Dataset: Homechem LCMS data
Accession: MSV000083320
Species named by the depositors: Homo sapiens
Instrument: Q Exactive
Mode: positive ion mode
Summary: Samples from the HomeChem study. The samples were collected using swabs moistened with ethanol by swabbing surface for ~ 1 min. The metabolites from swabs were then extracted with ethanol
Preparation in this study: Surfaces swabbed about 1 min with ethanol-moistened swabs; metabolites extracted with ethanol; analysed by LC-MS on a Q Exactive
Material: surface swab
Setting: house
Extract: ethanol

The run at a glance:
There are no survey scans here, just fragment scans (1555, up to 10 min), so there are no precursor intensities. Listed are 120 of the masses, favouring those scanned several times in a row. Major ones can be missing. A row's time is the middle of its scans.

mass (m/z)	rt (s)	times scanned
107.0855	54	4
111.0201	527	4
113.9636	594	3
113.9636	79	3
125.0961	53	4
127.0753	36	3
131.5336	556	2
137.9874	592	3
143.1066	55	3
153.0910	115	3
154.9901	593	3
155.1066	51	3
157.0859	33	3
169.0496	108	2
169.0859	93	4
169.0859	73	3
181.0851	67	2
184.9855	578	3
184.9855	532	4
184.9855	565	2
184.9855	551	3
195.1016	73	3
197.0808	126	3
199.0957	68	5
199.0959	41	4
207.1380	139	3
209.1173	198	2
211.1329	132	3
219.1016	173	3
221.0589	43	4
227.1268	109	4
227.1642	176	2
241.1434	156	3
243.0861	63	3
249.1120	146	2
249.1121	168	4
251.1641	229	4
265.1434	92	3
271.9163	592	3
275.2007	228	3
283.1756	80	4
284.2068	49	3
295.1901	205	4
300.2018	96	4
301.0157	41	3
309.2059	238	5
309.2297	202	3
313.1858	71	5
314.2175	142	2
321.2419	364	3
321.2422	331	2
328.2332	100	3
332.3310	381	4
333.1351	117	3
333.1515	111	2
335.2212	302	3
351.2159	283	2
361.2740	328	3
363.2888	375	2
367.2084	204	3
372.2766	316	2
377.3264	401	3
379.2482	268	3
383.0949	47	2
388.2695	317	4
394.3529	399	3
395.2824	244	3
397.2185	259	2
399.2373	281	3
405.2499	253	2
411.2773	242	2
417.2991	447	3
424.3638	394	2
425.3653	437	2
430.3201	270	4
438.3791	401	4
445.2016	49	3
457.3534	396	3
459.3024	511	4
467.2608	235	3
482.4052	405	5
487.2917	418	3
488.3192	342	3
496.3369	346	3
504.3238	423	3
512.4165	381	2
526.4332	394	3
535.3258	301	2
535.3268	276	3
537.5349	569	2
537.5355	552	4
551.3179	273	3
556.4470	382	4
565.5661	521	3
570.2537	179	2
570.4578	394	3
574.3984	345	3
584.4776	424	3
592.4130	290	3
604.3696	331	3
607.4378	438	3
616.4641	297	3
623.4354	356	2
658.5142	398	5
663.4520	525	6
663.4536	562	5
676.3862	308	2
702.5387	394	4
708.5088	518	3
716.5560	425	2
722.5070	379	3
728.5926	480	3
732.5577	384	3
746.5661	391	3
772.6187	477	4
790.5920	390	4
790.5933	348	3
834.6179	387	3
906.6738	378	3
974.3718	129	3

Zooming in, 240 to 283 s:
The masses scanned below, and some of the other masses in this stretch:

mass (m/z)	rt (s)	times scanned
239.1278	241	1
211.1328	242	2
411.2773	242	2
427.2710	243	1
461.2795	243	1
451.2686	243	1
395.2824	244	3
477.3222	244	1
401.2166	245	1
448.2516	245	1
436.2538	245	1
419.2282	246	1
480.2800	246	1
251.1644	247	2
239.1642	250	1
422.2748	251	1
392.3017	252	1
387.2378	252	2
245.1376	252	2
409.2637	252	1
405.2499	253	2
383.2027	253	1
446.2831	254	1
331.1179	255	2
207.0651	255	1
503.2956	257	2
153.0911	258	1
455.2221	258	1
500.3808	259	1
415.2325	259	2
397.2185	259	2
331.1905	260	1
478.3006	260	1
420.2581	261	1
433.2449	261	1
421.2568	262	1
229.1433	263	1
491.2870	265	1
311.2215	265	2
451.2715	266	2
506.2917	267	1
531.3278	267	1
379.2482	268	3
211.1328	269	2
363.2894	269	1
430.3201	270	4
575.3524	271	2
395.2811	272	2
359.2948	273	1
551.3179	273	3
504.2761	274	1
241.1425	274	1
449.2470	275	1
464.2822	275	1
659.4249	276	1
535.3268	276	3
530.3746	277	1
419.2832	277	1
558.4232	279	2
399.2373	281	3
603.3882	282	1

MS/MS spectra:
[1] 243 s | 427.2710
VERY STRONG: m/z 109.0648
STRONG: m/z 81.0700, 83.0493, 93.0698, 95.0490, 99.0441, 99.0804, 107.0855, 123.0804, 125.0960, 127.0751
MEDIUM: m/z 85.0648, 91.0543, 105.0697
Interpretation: Low-mass fragments fit 127.0751 C7H11O2+, 125.0960 C8H13O+, 123.0804 C8H11O+, 109.0648 C7H9O+, 107.0855 C8H11+, 105.0697 C8H9+, 99.0804 C6H11O+, 99.0441 C5H7O2+, 95.0490 C6H7O+, 93.0698 C7H9+, 91.0543 C7H7+, 85.0648 C5H9O+, 83.0493 C5H7O+, 81.0700 C6H9+. Ranked ion formulas (unconfirmed): C24H35N4O3+ 0.09. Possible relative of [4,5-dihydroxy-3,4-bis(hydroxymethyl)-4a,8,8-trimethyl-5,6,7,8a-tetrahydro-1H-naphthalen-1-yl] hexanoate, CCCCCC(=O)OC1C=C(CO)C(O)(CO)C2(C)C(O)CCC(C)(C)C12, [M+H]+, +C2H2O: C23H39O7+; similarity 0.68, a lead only.

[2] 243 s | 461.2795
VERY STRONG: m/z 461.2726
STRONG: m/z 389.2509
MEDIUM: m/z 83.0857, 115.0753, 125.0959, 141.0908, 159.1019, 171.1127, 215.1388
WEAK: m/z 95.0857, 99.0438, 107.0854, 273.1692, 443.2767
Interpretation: Low-mass fragments fit 171.1127 C8H15N2O2+, 159.1019 C8H15O3+, 141.0908 C8H13O2+, 125.0959 C8H13O+, 115.0753 C6H11O2+, 107.0854 C8H11+, 99.0438 C5H7O2+, 95.0857 C7H11+, 83.0857 C6H11+.

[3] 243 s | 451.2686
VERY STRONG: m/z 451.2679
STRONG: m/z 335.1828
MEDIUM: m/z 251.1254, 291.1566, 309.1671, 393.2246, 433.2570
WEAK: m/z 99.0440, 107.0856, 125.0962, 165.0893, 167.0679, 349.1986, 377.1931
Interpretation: Mass differences fit H2O to 433.2570. Low-mass fragments fit 125.0962 C8H13O+, 99.0440 C5H7O2+.

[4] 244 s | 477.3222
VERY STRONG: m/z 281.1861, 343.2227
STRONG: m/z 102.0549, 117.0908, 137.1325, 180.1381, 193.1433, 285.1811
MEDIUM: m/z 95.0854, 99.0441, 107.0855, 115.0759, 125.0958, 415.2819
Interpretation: Low-mass fragments fit 137.1325 C10H17+, 125.0958 C8H13O+, 117.0908 C6H13O2+, 115.0759 C6H11O2+, 107.0855 C8H11+, 102.0549 C4H8NO2+, 99.0441 C5H7O2+, 95.0854 C7H11+.

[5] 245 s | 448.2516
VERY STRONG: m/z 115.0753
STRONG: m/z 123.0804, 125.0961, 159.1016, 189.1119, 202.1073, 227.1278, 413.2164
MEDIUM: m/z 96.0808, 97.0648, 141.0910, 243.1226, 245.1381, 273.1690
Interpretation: Low-mass fragments fit 159.1016 C8H15O3+, 141.0910 C8H13O2+, 125.0961 C8H13O+, 123.0804 C8H11O+, 115.0753 C6H11O2+, 97.0648 C6H9O+, 96.0808 C6H10N+. Ranked ion formulas (unconfirmed): C19H39NNaO9+ 0.13.

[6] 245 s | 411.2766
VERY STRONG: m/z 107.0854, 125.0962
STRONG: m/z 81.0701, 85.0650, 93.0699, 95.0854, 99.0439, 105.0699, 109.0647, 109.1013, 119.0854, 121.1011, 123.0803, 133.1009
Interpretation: Low-mass fragments fit 133.1009 C10H13+, 125.0962 C8H13O+, 123.0803 C8H11O+, 121.1011 C9H13+, 119.0854 C9H11+, 109.1013 C8H13+, 109.0647 C7H9O+, 107.0854 C8H11+, 105.0699 C8H9+, 99.0439 C5H7O2+, 95.0854 C7H11+, 93.0699 C7H9+, 85.0650 C5H9O+, 81.0701 C6H9+.

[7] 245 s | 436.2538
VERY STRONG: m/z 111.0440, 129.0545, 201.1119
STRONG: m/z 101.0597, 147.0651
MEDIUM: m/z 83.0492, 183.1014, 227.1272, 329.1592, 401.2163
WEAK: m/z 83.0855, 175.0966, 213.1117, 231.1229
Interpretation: Likely (AA-BD)2 linear, O=C(O)CCCCC(=O)OCCCCOC(=O)CCCCC(=O)OCCCCO (C20H34O9, [M+NH4]+). (p = 0.82). Likely class: Hydroxy acids and derivatives.
Candidates for C20H34O9 [M+NH4]+, with the chance of each:
(AA-BD)2 linear, O=C(O)CCCCC(=O)OCCCCOC(=O)CCCCC(=O)OCCCCO: 0.82
other: 0.18
Peak assignments:
401.2163 C20H33O8+ loss of H2O + NH3
227.1272 C12H19O4+
213.1117 C11H17O4+
201.1119 C10H17O4+
183.1014 C10H15O3+
147.0651 C6H11O4+
129.0545 C6H9O3+
111.0440 C6H7O2+
101.0597 C5H9O2+
83.0492 C5H7O+

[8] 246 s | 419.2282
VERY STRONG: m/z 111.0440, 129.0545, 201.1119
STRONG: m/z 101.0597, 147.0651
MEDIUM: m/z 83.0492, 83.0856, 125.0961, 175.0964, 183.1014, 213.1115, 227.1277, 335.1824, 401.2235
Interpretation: Elutes with scan 7, and the two masses fit one molecule, C20H34O9, as [M+NH4]+ there and [M+H]+ here. [M+H]+ of C20H34O9; best candidate, uncertain: (AA-BD)2 linear, O=C(O)CCCCC(=O)OCCCCOC(=O)CCCCC(=O)OCCCCO. (p = 0.60). Likely class: Hydroxy acids and derivatives.
Candidates for C20H34O9 [M+H]+, with the chance of each:
(AA-BD)2 linear, O=C(O)CCCCC(=O)OCCCCOC(=O)CCCCC(=O)OCCCCO: 0.60
other: 0.40
Peak assignments:
227.1277 C12H19O4+
213.1115 C11H17O4+
201.1119 C10H17O4+
183.1014 C10H15O3+
175.0964 C8H15O4+
147.0651 C6H11O4+
129.0545 C6H9O3+
125.0961 C8H13O+
111.0440 C6H7O2+
101.0597 C5H9O2+
83.0856 C6H11+
83.0492 C5H7O+

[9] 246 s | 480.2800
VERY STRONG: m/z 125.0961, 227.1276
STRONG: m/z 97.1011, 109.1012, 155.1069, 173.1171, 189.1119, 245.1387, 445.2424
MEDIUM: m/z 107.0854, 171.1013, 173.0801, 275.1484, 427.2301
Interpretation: Ion formula probably C22H42NO10+.
Peak assignments:
445.2424 C22H37O9+ loss of H2O + NH3
275.1484 C13H23O6+
245.1387 C12H21O5+
227.1276 C12H19O4+
189.1119 C9H17O4+
173.1171 C9H17O3+
173.0801 C8H13O4+
171.1013 C9H15O3+
155.1069 C9H15O2+
125.0961 C8H13O+
109.1012 C8H13+
107.0854 C8H11+
97.1011 C7H13+

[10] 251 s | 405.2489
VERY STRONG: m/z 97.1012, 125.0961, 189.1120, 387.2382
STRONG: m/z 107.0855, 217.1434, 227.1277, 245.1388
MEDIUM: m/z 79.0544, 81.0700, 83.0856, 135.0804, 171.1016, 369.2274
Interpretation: Ion formula probably C20H37O8+.
Peak assignments:
387.2382 C20H35O7+ loss of H2O
369.2274 C20H33O6+ loss of 2 H2O
245.1388 C12H21O5+
227.1277 C12H19O4+
217.1434 C11H21O4+
189.1120 C9H17O4+
171.1016 C9H15O3+
135.0804 C9H11O+
125.0961 C8H13O+
107.0855 C8H11+
97.1012 C7H13+
83.0856 C6H11+
81.0700 C6H9+
79.0544 C6H7+

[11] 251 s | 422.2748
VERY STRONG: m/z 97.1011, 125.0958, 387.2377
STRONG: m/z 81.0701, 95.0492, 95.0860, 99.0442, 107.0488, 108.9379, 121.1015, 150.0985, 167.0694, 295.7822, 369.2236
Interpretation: Likely formula C20H36O8 ([M+NH4]+, ion C20H40NO8+). A better scan would help confirm this. (p = 0.77).
Peak assignments:
387.2377 C20H35O7+ loss of H2O + NH3
167.0694 C9H11O3+
125.0958 C8H13O+
121.1015 C9H13+
107.0488 C7H7O+
99.0442 C5H7O2+
97.1011 C7H13+
95.0860 C7H11+
95.0492 C6H7O+
81.0701 C6H9+

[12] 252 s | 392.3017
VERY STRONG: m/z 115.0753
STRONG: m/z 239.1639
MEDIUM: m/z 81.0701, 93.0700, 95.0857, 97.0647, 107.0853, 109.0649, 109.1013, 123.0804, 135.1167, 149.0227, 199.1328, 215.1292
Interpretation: Low-mass fragments fit 135.1167 C10H15+, 123.0804 C8H11O+, 115.0753 C6H11O2+, 109.1013 C8H13+, 109.0649 C7H9O+, 107.0853 C8H11+, 97.0647 C6H9O+, 95.0857 C7H11+, 93.0700 C7H9+, 81.0701 C6H9+. Ranked ion formulas (unconfirmed): C20H42NO6+ 0.12.

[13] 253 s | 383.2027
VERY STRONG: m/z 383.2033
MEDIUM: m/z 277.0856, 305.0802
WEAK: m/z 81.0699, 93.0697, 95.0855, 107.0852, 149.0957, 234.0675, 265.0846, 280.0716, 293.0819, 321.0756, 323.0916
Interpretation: Ion formula probably C18H32NaO7+. The call may need more than this one scan.

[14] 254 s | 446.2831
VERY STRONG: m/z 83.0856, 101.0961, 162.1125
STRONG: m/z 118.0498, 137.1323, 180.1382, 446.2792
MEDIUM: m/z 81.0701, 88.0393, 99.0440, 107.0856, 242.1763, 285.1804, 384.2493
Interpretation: Low-mass fragments fit 162.1125 C7H16NO3+, 137.1323 C10H17+, 118.0498 C4H8NO3+, 107.0856 C8H11+, 101.0961 C6H13O+, 99.0440 C5H7O2+, 88.0393 C3H6NO2+, 83.0856 C6H11+, 81.0701 C6H9+.

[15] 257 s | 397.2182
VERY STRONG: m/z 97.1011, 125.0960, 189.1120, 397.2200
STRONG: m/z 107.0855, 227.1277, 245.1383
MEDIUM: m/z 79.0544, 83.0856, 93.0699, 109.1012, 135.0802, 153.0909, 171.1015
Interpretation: Low-mass fragments fit 171.1015 C9H15O3+, 135.0802 C9H11O+, 125.0960 C8H13O+, 109.1012 C8H13+, 107.0855 C8H11+, 97.1011 C7H13+, 93.0699 C7H9+, 83.0856 C6H11+, 79.0544 C6H7+.

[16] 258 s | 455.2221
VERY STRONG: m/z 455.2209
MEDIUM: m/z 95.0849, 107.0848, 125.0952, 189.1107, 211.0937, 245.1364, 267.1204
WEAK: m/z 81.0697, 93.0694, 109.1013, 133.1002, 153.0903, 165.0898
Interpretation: Low-mass fragments fit 109.1013 C8H13+, 107.0848 C8H11+, 95.0849 C7H11+, 93.0694 C7H9+, 81.0697 C6H9+.

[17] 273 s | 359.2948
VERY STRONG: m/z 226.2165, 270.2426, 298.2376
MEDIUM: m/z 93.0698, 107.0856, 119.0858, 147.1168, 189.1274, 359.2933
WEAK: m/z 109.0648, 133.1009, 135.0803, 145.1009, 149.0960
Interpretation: Low-mass fragments fit 147.1168 C11H15+, 119.0858 C9H11+, 107.0856 C8H11+, 93.0698 C7H9+.

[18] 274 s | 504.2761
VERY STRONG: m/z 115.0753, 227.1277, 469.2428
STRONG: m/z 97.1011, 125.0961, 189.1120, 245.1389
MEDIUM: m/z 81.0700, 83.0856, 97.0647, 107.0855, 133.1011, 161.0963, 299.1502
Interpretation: Low-mass fragments fit 133.1011 C10H13+, 125.0961 C8H13O+, 115.0753 C6H11O2+, 107.0855 C8H11+, 97.1011 C7H13+, 97.0647 C6H9O+, 83.0856 C6H11+, 81.0700 C6H9+.

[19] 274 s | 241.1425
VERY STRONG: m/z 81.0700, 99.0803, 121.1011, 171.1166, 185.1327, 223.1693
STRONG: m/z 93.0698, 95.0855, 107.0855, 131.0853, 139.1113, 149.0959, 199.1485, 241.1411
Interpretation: Ion formula probably C13H21O4+. A better scan would help confirm this. (p = 0.75).
Peak assignments:
241.1411 precursor
149.0959 C10H13O+ loss of C3H8O3
139.1113 C9H15O+
131.0853 C10H11+
121.1011 C9H13+
107.0855 C8H11+
99.0803 C6H11O+
95.0855 C7H11+
93.0698 C7H9+
81.0700 C6H9+

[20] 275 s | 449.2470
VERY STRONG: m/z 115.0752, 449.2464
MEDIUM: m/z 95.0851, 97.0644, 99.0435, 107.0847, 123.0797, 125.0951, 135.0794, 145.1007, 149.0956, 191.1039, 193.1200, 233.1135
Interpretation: Low-mass fragments fit 145.1007 C11H13+, 115.0752 C6H11O2+, 95.0851 C7H11+.

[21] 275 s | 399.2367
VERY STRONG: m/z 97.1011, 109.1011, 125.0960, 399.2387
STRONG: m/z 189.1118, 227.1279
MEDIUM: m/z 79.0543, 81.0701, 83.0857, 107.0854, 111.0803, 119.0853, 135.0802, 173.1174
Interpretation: Likely formula C21H34O7 ([M+H]+, ion C21H35O7+). (p = 0.73).
Peak assignments:
399.2387 precursor
227.1279 C12H19O4+
189.1118 C9H17O4+
173.1174 C9H17O3+
135.0802 C9H11O+
125.0960 C8H13O+
119.0853 C9H11+
111.0803 C7H11O+
109.1011 C8H13+
107.0854 C8H11+
97.1011 C7H13+
83.0857 C6H11+
81.0701 C6H9+
79.0543 C6H7+

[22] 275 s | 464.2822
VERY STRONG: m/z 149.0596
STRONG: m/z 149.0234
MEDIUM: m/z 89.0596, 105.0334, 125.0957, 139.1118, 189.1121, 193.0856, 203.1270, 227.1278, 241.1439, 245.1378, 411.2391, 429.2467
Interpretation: Ranked ion formulas (unconfirmed): C26H42NO4S+ 0.68. Assuming C26H42NO4S+: fragments: 429.2467 C26H37O3S+, 241.1439 C13H21O4+, 227.1278 C12H19O4+, 203.1270 C10H19O4+, 193.0856 C11H13O3+, 189.1121 C9H17O4+, 149.0596 C9H9O2+, 149.0234 C8H5O3+, 139.1118 C9H15O+, 125.0957 C8H13O+, 105.0334 C7H5O+.

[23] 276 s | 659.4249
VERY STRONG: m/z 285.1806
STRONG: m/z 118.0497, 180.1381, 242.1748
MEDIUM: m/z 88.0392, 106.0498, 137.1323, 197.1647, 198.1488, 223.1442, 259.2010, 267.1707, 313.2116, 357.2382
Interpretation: Low-mass fragments fit 137.1323 C10H17+, 118.0497 C4H8NO3+, 106.0498 C3H8NO3+, 88.0392 C3H6NO2+. Ranked ion formulas (unconfirmed): C37H59N2O8+ 0.10.

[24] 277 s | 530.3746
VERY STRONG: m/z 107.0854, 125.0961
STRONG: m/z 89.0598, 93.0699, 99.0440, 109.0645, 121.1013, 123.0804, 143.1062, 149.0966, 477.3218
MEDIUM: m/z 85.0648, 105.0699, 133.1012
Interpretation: Low-mass fragments fit 149.0966 C10H13O+, 133.1012 C10H13+, 125.0961 C8H13O+, 123.0804 C8H11O+, 121.1013 C9H13+, 109.0645 C7H9O+, 107.0854 C8H11+, 105.0699 C8H9+, 99.0440 C5H7O2+, 93.0699 C7H9+, 89.0598 C4H9O2+, 85.0648 C5H9O+.

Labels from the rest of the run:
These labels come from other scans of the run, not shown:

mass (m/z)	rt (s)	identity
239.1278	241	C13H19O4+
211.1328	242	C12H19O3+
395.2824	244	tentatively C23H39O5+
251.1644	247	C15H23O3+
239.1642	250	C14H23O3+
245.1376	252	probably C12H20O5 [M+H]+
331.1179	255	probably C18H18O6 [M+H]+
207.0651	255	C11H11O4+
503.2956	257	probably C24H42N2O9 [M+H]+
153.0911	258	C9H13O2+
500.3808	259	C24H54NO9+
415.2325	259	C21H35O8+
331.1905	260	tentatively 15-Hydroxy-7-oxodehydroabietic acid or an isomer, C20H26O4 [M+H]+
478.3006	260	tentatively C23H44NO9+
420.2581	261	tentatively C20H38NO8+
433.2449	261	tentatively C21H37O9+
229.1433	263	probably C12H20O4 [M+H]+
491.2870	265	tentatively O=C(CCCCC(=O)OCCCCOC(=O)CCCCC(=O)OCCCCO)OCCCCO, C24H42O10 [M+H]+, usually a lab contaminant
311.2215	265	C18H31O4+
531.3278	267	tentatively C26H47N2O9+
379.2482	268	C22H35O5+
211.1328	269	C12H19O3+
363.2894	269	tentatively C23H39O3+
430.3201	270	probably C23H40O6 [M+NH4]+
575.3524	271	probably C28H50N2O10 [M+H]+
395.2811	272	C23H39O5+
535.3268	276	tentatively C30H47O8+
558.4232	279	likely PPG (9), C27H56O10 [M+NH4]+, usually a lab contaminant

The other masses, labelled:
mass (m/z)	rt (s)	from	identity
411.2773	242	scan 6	unknown
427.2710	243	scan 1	unknown
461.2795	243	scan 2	unknown
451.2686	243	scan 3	unknown
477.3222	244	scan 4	unknown
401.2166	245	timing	probably [M+H-H2O]+ of the molecule that gives 436.2538 (likely (AA-BD)2 linear), usually a lab contaminant
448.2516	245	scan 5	unknown
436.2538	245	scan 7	likely (AA-BD)2 linear, C20H34O9 [M+NH4]+, usually a lab contaminant
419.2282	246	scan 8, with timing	probably [M+H]+ of the molecule that gives 436.2538 (likely (AA-BD)2 linear), usually a lab contaminant
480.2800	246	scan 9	tentatively C22H42NO10+
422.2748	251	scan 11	probably C20H36O8 [M+NH4]+
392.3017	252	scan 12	unknown
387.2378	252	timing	probably [M+H-H2O]+ of the molecule that gives 422.2748 (C20H36O8)
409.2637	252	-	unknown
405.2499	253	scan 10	tentatively C20H37O8+
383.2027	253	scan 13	tentatively C18H32NaO7+
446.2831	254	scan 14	unknown
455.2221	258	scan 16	unknown
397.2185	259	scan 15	unknown
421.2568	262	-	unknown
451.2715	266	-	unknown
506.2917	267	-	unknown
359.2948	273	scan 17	unknown
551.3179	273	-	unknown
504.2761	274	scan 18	unknown
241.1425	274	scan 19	tentatively C13H21O4+
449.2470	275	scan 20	unknown
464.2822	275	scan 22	unknown
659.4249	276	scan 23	unknown
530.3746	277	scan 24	unknown
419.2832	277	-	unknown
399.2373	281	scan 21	probably C21H34O7 [M+H]+
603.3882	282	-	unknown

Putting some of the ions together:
- At 245 s, 3 masses probably come from one molecule, likely (AA-BD)2 linear (C20H34O9), usually a lab contaminant: 436.2538 [M+NH4]+, 419.2282 [M+H]+ and 401.2166 [M+H-H2O]+.
- At 251 s, 2 masses probably come from one molecule, C20H36O8: 422.2748 [M+NH4]+ and 387.2378 [M+H-H2O]+.